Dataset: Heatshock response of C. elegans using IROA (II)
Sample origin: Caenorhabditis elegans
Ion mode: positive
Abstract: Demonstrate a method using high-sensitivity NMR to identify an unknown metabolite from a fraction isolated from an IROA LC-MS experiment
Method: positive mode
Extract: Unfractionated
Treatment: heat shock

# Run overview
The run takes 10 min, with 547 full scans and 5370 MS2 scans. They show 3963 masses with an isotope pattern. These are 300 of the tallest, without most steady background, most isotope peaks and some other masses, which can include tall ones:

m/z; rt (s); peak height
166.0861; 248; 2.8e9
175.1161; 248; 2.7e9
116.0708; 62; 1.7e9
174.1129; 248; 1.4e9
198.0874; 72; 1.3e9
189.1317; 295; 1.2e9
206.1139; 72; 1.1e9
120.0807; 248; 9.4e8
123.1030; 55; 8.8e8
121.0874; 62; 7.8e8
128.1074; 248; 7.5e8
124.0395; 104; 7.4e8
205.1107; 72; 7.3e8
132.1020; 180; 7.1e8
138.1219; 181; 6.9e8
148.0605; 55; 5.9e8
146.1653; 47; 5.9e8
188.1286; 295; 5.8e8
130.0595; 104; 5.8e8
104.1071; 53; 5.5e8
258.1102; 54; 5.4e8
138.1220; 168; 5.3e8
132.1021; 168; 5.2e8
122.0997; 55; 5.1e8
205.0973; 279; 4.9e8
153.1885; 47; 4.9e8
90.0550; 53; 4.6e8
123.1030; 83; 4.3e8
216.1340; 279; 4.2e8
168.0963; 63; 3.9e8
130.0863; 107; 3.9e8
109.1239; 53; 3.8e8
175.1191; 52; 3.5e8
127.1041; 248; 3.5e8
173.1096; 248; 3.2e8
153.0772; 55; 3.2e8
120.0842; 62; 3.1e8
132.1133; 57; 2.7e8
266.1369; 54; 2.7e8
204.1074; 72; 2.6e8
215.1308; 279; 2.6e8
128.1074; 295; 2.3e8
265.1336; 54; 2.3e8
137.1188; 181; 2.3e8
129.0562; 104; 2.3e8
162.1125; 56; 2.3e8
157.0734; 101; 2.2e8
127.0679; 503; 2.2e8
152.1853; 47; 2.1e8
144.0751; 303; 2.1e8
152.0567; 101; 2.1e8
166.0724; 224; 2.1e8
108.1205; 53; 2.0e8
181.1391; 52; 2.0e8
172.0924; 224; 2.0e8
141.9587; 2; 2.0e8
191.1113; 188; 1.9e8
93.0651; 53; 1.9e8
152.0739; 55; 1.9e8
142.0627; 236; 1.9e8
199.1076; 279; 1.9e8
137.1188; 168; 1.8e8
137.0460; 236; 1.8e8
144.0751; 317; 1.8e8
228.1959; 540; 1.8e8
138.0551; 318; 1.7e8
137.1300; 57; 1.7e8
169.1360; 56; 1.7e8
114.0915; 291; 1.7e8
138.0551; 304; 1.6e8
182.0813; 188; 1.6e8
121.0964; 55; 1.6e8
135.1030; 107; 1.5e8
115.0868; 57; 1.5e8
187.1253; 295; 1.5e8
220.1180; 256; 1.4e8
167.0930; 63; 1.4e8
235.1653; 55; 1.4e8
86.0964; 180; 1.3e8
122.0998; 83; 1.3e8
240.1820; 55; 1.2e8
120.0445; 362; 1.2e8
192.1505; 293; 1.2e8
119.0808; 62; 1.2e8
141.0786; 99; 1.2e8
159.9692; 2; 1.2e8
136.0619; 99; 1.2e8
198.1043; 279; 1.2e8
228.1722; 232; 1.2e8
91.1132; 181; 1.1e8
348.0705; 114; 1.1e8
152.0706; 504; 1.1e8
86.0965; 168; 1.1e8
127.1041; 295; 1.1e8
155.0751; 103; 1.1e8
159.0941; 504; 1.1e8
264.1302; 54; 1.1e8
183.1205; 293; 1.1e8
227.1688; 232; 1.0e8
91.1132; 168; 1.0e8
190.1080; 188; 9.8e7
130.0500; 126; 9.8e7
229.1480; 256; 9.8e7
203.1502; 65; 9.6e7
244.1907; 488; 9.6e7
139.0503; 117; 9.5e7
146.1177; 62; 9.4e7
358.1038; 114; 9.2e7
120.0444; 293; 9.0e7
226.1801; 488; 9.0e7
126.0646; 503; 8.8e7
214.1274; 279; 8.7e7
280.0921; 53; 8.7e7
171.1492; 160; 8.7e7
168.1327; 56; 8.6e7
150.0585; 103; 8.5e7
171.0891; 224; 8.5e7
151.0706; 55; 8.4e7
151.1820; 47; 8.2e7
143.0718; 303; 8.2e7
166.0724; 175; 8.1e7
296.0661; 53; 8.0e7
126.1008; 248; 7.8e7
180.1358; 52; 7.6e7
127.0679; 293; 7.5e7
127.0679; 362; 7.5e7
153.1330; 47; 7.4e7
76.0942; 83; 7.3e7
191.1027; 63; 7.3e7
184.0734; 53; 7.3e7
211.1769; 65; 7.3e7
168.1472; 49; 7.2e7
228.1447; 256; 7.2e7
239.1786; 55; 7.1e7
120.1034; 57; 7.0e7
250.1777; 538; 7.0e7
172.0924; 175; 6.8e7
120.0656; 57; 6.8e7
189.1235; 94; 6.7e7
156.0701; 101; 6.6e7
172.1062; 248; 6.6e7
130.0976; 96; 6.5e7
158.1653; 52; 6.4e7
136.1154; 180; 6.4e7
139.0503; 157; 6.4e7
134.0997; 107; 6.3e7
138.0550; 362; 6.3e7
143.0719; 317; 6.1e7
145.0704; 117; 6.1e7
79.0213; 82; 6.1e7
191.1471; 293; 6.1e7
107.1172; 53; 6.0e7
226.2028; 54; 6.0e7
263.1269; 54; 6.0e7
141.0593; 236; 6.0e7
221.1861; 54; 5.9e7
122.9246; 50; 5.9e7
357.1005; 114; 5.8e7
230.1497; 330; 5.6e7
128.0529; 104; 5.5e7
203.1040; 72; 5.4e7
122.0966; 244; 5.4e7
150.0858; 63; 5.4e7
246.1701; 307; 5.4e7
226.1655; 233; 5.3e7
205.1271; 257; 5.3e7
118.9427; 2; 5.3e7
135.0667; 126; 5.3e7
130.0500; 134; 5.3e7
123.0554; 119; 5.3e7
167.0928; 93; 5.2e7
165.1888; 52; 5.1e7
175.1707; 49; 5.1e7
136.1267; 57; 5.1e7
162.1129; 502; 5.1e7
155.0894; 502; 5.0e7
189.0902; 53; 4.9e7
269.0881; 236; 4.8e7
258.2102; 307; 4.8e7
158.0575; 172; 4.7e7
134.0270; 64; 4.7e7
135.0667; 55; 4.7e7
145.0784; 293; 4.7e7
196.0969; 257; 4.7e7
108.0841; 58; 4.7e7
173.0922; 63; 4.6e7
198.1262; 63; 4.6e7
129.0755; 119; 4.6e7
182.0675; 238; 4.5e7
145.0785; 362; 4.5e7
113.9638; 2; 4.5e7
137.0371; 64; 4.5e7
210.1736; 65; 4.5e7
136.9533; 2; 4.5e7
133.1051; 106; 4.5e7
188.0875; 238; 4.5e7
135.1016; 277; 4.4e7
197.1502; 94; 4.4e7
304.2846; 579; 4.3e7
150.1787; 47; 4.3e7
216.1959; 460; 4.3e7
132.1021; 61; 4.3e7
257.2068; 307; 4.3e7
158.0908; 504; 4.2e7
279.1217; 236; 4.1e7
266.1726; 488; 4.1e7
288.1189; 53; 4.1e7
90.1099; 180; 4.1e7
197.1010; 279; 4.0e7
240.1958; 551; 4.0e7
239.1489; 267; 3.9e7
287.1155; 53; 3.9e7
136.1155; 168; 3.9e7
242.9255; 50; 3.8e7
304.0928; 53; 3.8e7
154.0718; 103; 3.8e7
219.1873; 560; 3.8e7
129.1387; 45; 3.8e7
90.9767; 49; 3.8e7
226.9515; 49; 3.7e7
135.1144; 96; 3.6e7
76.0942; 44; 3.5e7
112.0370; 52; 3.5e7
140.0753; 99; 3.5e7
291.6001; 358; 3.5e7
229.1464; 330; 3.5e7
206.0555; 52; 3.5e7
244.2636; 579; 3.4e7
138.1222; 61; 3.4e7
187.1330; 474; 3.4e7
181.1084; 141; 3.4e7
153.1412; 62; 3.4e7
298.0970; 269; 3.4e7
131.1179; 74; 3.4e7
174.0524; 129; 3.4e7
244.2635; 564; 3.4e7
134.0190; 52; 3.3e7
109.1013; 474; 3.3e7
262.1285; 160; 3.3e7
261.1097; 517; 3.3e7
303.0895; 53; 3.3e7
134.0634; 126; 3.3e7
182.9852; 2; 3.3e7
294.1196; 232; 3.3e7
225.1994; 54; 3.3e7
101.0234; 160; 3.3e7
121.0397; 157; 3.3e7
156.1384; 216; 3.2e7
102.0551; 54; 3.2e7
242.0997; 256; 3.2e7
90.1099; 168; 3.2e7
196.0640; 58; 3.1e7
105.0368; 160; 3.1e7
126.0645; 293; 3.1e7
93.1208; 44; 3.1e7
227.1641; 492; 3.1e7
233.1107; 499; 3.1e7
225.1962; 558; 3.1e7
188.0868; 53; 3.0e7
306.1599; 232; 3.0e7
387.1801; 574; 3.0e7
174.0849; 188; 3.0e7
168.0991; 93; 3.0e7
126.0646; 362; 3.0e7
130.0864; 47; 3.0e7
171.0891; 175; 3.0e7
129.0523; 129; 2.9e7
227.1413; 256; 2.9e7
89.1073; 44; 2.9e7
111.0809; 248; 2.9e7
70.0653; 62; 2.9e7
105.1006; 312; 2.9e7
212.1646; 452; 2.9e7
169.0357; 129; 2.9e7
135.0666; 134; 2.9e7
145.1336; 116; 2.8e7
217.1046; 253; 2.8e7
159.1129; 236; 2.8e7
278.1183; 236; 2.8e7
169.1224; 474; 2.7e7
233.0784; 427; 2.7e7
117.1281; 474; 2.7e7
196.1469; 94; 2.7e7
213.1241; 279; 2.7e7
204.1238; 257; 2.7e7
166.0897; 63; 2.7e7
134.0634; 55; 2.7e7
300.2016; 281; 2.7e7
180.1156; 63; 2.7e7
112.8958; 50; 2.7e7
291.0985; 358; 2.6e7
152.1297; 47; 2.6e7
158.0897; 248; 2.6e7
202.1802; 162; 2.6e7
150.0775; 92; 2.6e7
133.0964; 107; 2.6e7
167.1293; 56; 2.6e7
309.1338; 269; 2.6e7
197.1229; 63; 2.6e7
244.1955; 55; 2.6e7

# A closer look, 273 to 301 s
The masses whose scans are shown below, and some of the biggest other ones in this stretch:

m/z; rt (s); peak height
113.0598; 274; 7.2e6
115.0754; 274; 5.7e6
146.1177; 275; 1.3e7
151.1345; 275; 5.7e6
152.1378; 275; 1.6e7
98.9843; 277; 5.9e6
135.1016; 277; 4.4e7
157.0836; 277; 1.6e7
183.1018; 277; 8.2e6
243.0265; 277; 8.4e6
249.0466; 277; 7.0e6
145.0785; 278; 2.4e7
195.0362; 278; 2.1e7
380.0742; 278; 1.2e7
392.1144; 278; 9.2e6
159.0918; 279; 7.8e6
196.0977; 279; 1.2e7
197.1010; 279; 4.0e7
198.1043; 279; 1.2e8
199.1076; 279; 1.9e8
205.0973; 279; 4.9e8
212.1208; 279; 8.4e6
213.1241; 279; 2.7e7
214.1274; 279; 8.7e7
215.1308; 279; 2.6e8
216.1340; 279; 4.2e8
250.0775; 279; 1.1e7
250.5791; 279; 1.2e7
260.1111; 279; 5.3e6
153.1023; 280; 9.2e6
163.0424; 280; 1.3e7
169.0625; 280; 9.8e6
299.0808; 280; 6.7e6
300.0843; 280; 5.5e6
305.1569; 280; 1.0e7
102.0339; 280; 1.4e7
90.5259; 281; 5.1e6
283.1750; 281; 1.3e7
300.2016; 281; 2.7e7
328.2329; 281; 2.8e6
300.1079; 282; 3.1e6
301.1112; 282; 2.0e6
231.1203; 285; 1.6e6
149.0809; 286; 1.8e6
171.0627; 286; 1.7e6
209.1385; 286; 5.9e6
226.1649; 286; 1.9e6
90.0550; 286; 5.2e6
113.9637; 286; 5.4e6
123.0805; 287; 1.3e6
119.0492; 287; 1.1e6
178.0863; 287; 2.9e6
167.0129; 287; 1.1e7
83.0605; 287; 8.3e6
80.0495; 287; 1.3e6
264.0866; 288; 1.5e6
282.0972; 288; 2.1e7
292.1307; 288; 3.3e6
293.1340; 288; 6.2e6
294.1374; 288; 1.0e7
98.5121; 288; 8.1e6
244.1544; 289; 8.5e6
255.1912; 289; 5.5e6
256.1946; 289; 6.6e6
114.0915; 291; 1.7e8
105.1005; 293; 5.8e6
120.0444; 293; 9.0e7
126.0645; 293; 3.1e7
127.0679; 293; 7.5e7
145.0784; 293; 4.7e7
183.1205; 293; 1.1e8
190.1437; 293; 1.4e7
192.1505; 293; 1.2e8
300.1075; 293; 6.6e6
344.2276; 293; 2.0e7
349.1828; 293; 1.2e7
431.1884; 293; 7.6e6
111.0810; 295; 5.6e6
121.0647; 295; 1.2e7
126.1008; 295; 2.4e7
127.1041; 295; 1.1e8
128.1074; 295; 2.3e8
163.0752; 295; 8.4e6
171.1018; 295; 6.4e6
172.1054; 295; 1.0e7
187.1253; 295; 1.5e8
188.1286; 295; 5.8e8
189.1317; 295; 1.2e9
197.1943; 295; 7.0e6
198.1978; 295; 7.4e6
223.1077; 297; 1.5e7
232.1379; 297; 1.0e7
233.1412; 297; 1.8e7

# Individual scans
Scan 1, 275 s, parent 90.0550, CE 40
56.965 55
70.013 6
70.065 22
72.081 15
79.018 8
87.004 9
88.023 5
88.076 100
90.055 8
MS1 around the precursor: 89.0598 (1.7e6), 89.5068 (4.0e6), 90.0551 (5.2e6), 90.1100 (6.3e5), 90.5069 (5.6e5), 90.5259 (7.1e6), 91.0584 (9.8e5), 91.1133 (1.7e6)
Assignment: No confident match or formula. The spectrum may be mixed.

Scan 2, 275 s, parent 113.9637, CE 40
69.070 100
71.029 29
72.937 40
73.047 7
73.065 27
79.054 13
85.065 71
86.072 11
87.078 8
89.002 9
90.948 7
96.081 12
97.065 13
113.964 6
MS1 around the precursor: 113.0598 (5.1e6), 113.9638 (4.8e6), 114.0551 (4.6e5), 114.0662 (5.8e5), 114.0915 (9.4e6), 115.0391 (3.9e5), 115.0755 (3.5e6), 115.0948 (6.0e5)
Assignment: No confident match or formula. The spectrum may be mixed.

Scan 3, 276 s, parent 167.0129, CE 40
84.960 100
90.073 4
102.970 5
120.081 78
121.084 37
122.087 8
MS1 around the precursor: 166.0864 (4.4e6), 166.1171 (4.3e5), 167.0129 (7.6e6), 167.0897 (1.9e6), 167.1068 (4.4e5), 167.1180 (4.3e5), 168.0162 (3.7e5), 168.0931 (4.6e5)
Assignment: Reads as calcium adduct ion (CaC5H7N2O2+). This scan alone may not settle the call.

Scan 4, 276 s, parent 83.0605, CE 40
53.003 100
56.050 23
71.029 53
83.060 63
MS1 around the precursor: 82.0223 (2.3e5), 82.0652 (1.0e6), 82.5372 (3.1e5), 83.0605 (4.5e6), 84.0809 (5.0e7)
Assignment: Best ion formula, uncertain: C4H7N2+. Some main peaks are unassigned, so the spectrum may be mixed.

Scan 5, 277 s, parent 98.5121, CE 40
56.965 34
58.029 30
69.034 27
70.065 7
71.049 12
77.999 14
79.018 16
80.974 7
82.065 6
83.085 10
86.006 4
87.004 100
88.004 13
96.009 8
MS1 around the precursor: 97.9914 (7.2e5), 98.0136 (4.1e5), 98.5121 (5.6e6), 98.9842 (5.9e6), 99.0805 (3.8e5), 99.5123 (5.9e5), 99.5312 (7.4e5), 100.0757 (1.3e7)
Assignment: Not annotated. The spectrum may be mixed.

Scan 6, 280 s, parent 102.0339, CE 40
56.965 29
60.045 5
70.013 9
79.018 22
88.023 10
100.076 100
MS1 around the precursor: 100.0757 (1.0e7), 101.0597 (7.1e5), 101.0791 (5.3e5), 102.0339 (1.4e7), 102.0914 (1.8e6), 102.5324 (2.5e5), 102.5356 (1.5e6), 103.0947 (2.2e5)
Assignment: No annotation.

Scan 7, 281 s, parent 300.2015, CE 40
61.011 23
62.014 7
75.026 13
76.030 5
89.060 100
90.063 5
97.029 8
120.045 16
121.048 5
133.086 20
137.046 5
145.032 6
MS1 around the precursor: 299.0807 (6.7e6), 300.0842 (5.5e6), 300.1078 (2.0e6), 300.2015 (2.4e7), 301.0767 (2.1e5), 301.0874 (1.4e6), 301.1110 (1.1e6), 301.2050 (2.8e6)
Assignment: Best ion formula, uncertain: C12H30NO7+.
Peak formulas, by exact mass:
- 89.060 = C4H9O2+
- 97.029 = C5H5O2+
- 120.045 = C7H6NO+
- 133.086 = C6H13O3+

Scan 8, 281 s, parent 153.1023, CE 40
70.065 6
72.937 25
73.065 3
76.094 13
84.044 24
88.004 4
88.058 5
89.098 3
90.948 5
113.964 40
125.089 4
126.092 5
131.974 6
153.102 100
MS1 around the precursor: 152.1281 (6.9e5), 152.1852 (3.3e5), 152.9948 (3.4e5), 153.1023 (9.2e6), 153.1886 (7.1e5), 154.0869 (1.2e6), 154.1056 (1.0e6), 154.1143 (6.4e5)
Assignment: Precursor loses HCN to 126.092. Fragments with one fitting formula: 84.044 C4H6NO+, 73.065 C4H9O+, 70.065 C4H8N+. Commonly read as 84.044 (glutamate or glutamine fragment), 70.065 (proline immonium), though other structures fit.

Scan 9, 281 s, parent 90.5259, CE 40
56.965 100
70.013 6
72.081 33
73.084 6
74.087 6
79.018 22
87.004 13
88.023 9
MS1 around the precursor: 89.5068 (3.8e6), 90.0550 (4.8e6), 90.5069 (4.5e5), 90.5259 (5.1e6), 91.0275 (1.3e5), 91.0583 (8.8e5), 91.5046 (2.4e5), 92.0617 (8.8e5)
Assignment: No annotation. The spectrum may be mixed.

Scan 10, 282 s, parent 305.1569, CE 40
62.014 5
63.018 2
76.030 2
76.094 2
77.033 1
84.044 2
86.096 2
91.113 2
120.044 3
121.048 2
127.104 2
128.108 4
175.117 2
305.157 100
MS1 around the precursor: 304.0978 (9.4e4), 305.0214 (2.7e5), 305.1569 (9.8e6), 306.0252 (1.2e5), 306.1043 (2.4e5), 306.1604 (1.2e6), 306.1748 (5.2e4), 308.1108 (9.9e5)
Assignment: Elutes with scan 7, and together they fit one molecule, C12H26O7, as [M+NH4]+ there and [M+Na]+ here. Going by this scan only: Fragments with one fitting formula: 86.096 C5H12N+, 84.044 C4H6NO+. Commonly read as 86.096 (leucine or isoleucine immonium), 84.044 (glutamate or glutamine fragment), though other structures fit.

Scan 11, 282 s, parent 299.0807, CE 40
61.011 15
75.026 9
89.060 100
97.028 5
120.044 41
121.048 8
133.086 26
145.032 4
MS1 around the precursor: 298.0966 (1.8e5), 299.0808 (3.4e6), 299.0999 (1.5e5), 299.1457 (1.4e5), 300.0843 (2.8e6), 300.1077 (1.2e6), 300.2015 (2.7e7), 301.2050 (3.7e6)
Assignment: Fragments with one fitting formula: 133.086 C6H13O3+, 89.060 C4H9O2+. Commonly read as 133.086 (polyethylene glycol unit), 89.060 (polyethylene glycol unit), though other structures fit.

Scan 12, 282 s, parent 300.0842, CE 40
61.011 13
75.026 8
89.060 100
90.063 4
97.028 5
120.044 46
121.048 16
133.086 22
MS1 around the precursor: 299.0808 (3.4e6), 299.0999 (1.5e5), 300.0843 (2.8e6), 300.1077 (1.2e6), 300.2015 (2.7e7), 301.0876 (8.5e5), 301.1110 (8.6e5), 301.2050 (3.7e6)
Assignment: Tentatively 5'-Methylthioinosine, CSCC1OC(n2cnc3c(=O)[nH]cnc32)C(O)C1O (C11H14N4O4S, [M+H]+). The selected precursor is its M+1 isotope peak. The spectrum may be mixed.

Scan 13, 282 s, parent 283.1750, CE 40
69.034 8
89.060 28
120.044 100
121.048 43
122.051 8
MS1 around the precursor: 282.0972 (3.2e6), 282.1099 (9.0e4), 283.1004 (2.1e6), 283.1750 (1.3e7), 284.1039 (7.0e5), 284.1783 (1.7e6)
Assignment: Elutes with scan 7, and the two masses fit one molecule, C12H26O7, as [M+NH4]+ there and [M+H]+ here. Going by this scan only: Fragments with one fitting formula: 89.060 C4H9O2+, 69.034 C4H5O+. Commonly read as 89.060 (polyethylene glycol unit), though other structures fit.

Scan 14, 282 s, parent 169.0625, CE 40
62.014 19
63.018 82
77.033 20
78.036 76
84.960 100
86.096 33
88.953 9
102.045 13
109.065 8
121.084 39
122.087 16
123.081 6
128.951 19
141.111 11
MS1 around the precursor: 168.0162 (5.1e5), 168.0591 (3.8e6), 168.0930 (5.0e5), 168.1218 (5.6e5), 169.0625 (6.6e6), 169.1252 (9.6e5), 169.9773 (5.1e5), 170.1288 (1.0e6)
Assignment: Unknown.

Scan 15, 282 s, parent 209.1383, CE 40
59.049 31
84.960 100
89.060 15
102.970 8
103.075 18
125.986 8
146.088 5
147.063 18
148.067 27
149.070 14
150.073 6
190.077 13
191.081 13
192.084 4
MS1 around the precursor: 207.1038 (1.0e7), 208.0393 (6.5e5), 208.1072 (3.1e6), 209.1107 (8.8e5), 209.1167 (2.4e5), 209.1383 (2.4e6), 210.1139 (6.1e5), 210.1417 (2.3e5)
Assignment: Best ion formula, uncertain: C9H21O5+. Some main peaks are unassigned, so the spectrum may be mixed.

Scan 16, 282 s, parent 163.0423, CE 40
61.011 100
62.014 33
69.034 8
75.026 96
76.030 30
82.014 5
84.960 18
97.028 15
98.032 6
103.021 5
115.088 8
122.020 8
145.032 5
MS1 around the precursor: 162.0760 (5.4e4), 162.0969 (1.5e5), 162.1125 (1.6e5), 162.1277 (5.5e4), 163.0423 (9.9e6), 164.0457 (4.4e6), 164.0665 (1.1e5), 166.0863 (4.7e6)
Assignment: Fragments with one fitting formula: 69.034 C4H5O+.

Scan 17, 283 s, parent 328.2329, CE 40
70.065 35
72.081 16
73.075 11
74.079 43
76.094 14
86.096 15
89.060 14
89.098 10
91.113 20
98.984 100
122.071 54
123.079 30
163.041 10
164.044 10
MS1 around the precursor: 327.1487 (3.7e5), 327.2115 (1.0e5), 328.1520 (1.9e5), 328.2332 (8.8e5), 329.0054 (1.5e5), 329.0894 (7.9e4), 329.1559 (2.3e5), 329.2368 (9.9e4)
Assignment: Fragments with one fitting formula: 122.071 C6H8N3+, 89.060 C4H9O2+, 86.096 C5H12N+, 72.081 C4H10N+, 70.065 C4H8N+. Commonly read as 70.065 (proline immonium), though other structures fit.

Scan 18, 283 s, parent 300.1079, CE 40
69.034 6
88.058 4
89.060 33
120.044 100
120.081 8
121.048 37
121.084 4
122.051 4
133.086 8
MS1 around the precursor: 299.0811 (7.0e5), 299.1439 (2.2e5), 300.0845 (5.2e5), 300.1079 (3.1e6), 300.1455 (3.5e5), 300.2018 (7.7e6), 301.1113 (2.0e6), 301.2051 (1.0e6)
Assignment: Precursor loses C6H12O6 to 120.044. Fragments with one fitting formula: 133.086 C6H13O3+, 120.081 C8H10N+, 89.060 C4H9O2+, 69.034 C4H5O+. Commonly read as 89.060 (polyethylene glycol unit), though other structures fit. The spectrum may be mixed.

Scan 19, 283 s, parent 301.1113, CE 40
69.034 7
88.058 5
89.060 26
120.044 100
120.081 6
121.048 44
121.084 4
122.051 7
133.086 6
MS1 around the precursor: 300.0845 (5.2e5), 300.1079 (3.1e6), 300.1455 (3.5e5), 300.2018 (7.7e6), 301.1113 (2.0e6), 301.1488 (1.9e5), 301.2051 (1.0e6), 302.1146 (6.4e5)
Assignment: Fragments with one fitting formula: 133.086 C6H13O3+, 120.081 C8H10N+, 89.060 C4H9O2+, 69.034 C4H5O+. Commonly read as 89.060 (polyethylene glycol unit), though other structures fit.

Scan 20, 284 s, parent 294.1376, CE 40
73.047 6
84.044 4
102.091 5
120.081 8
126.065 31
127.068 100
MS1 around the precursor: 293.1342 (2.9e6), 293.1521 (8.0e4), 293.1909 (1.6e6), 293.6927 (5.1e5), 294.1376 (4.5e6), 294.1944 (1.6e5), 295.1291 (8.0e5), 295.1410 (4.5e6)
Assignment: Fragments with one fitting formula: 120.081 C8H10N+, 102.091 C5H12NO+.

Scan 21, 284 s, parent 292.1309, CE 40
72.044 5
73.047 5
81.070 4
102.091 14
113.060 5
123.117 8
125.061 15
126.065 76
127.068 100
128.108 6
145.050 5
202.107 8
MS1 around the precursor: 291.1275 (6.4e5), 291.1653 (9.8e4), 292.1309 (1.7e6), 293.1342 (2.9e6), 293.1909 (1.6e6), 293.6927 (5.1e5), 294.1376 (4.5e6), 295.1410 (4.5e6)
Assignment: Fragments with one fitting formula: 128.108 C7H14NO+, 123.117 C9H15+, 102.091 C5H12NO+.

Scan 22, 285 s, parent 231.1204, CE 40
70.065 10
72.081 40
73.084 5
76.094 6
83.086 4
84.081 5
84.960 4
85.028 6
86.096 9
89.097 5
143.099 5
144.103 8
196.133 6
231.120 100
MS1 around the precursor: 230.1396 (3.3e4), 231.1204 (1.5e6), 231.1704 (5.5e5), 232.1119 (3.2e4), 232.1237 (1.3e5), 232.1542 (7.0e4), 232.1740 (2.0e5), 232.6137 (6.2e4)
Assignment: Comes out with scan 15, and together they fit one molecule, C9H20O5, as [M+H]+ there and [M+Na]+ here. Without that clue: Fragments with one fitting formula: 86.096 C5H12N+, 84.081 C5H10N+, 72.081 C4H10N+, 70.065 C4H8N+. Commonly read as 86.096 (leucine or isoleucine immonium), 70.065 (proline immonium), though other structures fit.

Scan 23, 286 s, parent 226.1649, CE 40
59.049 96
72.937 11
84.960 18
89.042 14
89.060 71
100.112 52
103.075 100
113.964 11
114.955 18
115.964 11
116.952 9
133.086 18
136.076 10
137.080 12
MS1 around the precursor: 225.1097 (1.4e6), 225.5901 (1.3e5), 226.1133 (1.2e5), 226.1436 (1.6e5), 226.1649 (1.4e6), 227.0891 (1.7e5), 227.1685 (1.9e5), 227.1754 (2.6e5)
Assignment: Comes out with scan 15, and together they fit one molecule, C9H20O5, as [M+H]+ there and [M+NH4]+ here. That would make the ion C9H24NO5+.
Peak formulas, by exact mass:
- 59.049 = C3H7O+
- 89.060 = C4H9O2+
- 103.075 = C5H11O2+
- 133.086 = C6H13O3+
- 137.080 = C5H13O4+ loss of C4H11NO

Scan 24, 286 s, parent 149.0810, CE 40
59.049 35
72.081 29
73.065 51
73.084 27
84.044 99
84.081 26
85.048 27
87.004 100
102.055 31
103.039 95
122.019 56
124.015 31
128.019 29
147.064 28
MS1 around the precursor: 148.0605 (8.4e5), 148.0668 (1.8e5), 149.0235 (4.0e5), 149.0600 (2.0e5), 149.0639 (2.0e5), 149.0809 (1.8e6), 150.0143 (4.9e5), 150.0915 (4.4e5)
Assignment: Precursor loses C2H6O to 103.039. Fragments with one fitting formula: 103.039 C4H7O3+, 102.055 C4H8NO2+, 84.081 C5H10N+, 84.044 C4H6NO+, 73.065 C4H9O+, 72.081 C4H10N+, 59.049 C3H7O+. Commonly read as 84.081 (lysine or pipecolate immonium), 84.044 (glutamate or glutamine fragment), though other structures fit.

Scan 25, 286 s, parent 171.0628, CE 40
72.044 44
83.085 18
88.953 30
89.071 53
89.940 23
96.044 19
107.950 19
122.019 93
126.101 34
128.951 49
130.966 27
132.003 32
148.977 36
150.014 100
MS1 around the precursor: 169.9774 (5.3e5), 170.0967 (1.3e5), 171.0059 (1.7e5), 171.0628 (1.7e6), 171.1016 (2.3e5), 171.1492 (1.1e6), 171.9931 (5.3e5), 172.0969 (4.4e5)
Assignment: Best ion formula, uncertain: C6H12NaO4+. This ion alone may not settle the call. Some main peaks are unassigned, so the spectrum may be mixed. The spectrum may be mixed.

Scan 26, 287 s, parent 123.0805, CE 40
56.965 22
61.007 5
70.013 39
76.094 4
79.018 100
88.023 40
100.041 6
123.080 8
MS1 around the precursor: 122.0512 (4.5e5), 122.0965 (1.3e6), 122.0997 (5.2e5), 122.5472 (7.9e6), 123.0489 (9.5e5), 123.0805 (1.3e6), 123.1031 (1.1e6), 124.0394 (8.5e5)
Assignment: C8H11O+; most likely C8H10O as [M+H]+. No structure assigned. The spectrum may be mixed.

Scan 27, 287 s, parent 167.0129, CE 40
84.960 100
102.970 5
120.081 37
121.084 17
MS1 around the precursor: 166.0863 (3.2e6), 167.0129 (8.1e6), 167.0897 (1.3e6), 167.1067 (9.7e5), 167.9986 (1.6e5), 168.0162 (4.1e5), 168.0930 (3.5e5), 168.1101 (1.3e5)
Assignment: Reads as calcium adduct ion (CaC5H7N2O2+).

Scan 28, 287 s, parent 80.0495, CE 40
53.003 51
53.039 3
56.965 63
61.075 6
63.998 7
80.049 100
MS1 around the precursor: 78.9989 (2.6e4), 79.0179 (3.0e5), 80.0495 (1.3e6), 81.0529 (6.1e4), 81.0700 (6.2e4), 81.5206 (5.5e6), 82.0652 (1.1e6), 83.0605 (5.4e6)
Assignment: Best ion formula, uncertain: C5H6N+. The call may need more than this one scan.

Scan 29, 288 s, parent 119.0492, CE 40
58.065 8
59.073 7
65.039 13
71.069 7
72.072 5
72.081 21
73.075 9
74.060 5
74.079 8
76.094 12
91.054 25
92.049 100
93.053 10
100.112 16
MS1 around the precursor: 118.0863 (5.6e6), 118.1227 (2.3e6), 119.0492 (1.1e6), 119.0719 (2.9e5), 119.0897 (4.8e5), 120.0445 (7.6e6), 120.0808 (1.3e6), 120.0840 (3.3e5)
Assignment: Composition C8H7O+; not identified further. Possibly formed in the source. The spectrum may be mixed.

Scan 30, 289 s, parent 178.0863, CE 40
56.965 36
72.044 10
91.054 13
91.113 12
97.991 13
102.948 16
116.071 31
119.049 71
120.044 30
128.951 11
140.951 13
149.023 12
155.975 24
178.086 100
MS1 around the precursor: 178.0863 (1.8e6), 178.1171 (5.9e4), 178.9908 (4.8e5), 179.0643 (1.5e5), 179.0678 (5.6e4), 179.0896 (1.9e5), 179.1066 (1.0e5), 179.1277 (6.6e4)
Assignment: Composition C10H12NO2+; not identified further.

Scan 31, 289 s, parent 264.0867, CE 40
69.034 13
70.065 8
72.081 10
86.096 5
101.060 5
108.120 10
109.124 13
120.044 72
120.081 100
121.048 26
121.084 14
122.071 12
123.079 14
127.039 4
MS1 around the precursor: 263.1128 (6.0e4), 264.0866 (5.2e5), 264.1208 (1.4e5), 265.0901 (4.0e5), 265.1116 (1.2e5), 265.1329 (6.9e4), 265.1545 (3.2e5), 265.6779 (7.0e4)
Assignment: Fragments with one fitting formula: 122.071 C6H8N3+, 120.081 C8H10N+, 101.060 C5H9O2+, 70.065 C4H8N+, 69.034 C4H5O+. Commonly read as 120.081 (phenylalanine immonium), though other structures fit.

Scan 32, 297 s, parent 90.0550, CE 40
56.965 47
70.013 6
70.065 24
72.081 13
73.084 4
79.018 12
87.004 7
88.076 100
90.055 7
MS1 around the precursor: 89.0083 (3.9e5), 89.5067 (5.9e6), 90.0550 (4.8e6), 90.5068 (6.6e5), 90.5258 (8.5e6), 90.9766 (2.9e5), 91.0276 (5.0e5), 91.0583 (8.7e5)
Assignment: No annotation. The spectrum may be mixed.

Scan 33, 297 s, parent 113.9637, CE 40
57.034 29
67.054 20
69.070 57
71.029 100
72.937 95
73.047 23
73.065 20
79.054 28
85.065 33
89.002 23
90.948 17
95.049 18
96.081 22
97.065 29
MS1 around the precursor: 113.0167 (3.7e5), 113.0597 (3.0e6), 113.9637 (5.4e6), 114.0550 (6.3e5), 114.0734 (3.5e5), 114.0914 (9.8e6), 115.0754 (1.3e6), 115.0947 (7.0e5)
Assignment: Not annotated. The spectrum may be mixed.

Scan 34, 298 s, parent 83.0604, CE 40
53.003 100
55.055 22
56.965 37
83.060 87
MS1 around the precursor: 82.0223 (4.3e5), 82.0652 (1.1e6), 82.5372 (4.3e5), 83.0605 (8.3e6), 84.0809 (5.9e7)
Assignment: C4H7N2+; most likely C4H6N2 as [M+H]+. No structure assigned. Some main peaks are unassigned, so the spectrum may be mixed.

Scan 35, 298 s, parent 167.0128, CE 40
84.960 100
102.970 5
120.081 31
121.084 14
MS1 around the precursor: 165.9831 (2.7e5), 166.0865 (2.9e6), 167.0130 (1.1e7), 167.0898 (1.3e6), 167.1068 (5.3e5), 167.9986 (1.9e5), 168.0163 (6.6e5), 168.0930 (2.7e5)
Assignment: Reads as calcium adduct ion (CaC5H7N2O2+).

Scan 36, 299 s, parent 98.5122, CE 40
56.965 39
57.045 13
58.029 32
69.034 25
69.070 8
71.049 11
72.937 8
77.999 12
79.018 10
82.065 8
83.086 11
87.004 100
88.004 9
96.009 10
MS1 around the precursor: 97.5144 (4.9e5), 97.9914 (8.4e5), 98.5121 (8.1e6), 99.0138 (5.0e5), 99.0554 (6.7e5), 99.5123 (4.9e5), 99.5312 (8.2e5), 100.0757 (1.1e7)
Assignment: Not annotated.

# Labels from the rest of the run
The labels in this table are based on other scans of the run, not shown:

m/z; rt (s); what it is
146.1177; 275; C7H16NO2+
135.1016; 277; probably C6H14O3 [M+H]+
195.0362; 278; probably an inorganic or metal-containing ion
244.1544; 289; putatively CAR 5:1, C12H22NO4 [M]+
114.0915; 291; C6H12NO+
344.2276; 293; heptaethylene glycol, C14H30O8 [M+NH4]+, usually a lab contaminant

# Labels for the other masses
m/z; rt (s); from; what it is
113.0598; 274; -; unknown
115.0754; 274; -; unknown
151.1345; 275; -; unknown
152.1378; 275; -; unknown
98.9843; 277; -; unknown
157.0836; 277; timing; probably [M+Na]+ of the molecule that gives 135.1016 (C6H14O3)
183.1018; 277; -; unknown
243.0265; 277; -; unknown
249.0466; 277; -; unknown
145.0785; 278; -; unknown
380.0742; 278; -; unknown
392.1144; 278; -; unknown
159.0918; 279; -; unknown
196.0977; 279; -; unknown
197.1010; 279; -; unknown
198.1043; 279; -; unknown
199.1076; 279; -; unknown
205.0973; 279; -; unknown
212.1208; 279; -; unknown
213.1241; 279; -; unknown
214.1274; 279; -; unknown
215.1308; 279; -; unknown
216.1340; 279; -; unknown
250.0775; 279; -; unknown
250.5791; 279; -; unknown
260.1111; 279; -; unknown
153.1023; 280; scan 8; unknown
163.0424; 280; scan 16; unknown
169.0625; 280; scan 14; unknown
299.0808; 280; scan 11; unknown
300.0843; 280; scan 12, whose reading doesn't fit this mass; unknown
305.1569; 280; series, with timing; probably [M+Na]+ of the molecule that gives 300.2016 (tentatively C12H26O7), in a PEG-type series, so probably a contaminant
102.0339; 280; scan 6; unknown
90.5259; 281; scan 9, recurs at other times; unknown (perhaps background, or a peak's tail)
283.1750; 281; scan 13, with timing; probably [M+H]+ of the molecule that gives 300.2016 (tentatively C12H26O7), in a PEG-type series, so probably a contaminant
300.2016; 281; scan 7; tentatively C12H30NO7+, which with 283.1750 and 305.1569 fits [M+NH4]+ of C12H26O7, in a PEG-type series, so probably a contaminant
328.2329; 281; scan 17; unknown
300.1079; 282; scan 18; unknown
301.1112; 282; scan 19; unknown
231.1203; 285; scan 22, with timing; probably [M+Na]+ of the molecule that gives 209.1385 (tentatively C9H20O5)
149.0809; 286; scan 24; unknown
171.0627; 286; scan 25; tentatively C6H12NaO4+ (the spectrum may be mixed)
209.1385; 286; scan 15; tentatively C9H21O5+ (the spectrum may be mixed), which with 231.1203 and 226.1649 fits [M+H]+ of C9H20O5
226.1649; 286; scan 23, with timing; probably [M+NH4]+ of the molecule that gives 209.1385 (tentatively C9H20O5)
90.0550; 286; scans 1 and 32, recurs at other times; unknown (perhaps background, or a peak's tail)
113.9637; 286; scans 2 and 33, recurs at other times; unknown (perhaps background, or a peak's tail)
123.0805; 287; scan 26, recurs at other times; probably C8H10O [M+H]+ (the spectrum may be mixed) (perhaps background, or a peak's tail)
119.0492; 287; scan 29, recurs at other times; probably C8H7O+ (the spectrum may be mixed) (perhaps background, or a peak's tail)
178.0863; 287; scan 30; probably C10H12NO2+
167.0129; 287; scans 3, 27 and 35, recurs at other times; probably a calcium adduct ion (perhaps background, or a peak's tail)
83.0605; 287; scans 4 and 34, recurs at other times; probably C4H6N2 [M+H]+ (the spectrum may be mixed) (perhaps background, or a peak's tail)
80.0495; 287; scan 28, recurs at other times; tentatively C5H6N+ (perhaps background, or a peak's tail)
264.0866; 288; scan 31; unknown
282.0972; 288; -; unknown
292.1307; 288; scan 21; unknown
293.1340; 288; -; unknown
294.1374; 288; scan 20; unknown
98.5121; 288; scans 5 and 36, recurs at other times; unknown (perhaps background, or a peak's tail)
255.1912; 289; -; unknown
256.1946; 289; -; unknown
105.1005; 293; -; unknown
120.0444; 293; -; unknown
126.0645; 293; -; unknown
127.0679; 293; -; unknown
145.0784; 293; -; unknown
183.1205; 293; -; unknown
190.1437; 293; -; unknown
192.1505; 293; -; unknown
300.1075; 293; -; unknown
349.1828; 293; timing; probably [M+Na]+ of the molecule that gives 344.2276 (heptaethylene glycol), usually a lab contaminant
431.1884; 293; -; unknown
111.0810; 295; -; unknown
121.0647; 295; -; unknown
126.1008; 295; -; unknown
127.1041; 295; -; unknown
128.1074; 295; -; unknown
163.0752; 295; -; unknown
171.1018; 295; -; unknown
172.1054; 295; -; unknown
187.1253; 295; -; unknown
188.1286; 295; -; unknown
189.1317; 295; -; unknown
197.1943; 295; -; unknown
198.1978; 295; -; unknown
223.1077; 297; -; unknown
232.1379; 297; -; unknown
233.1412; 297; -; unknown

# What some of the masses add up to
- At 277 s, 2 masses probably come from one molecule, C6H14O3: 135.1016 [M+H]+ and 157.0836 [M+Na]+.
- At 281 s, 3 masses probably come from one molecule, C12H26O7, in a PEG-type series, so probably a contaminant: 300.2016 [M+NH4]+, 283.1750 [M+H]+ and 305.1569 [M+Na]+.
- At 286 s, 3 masses probably come from one molecule, C9H20O5: 209.1385 [M+H]+, 231.1203 [M+Na]+ and 226.1649 [M+NH4]+.
- At 293 s, 2 masses probably come from one molecule, heptaethylene glycol (C14H30O8), usually a lab contaminant: 344.2276 [M+NH4]+ and 349.1828 [M+Na]+.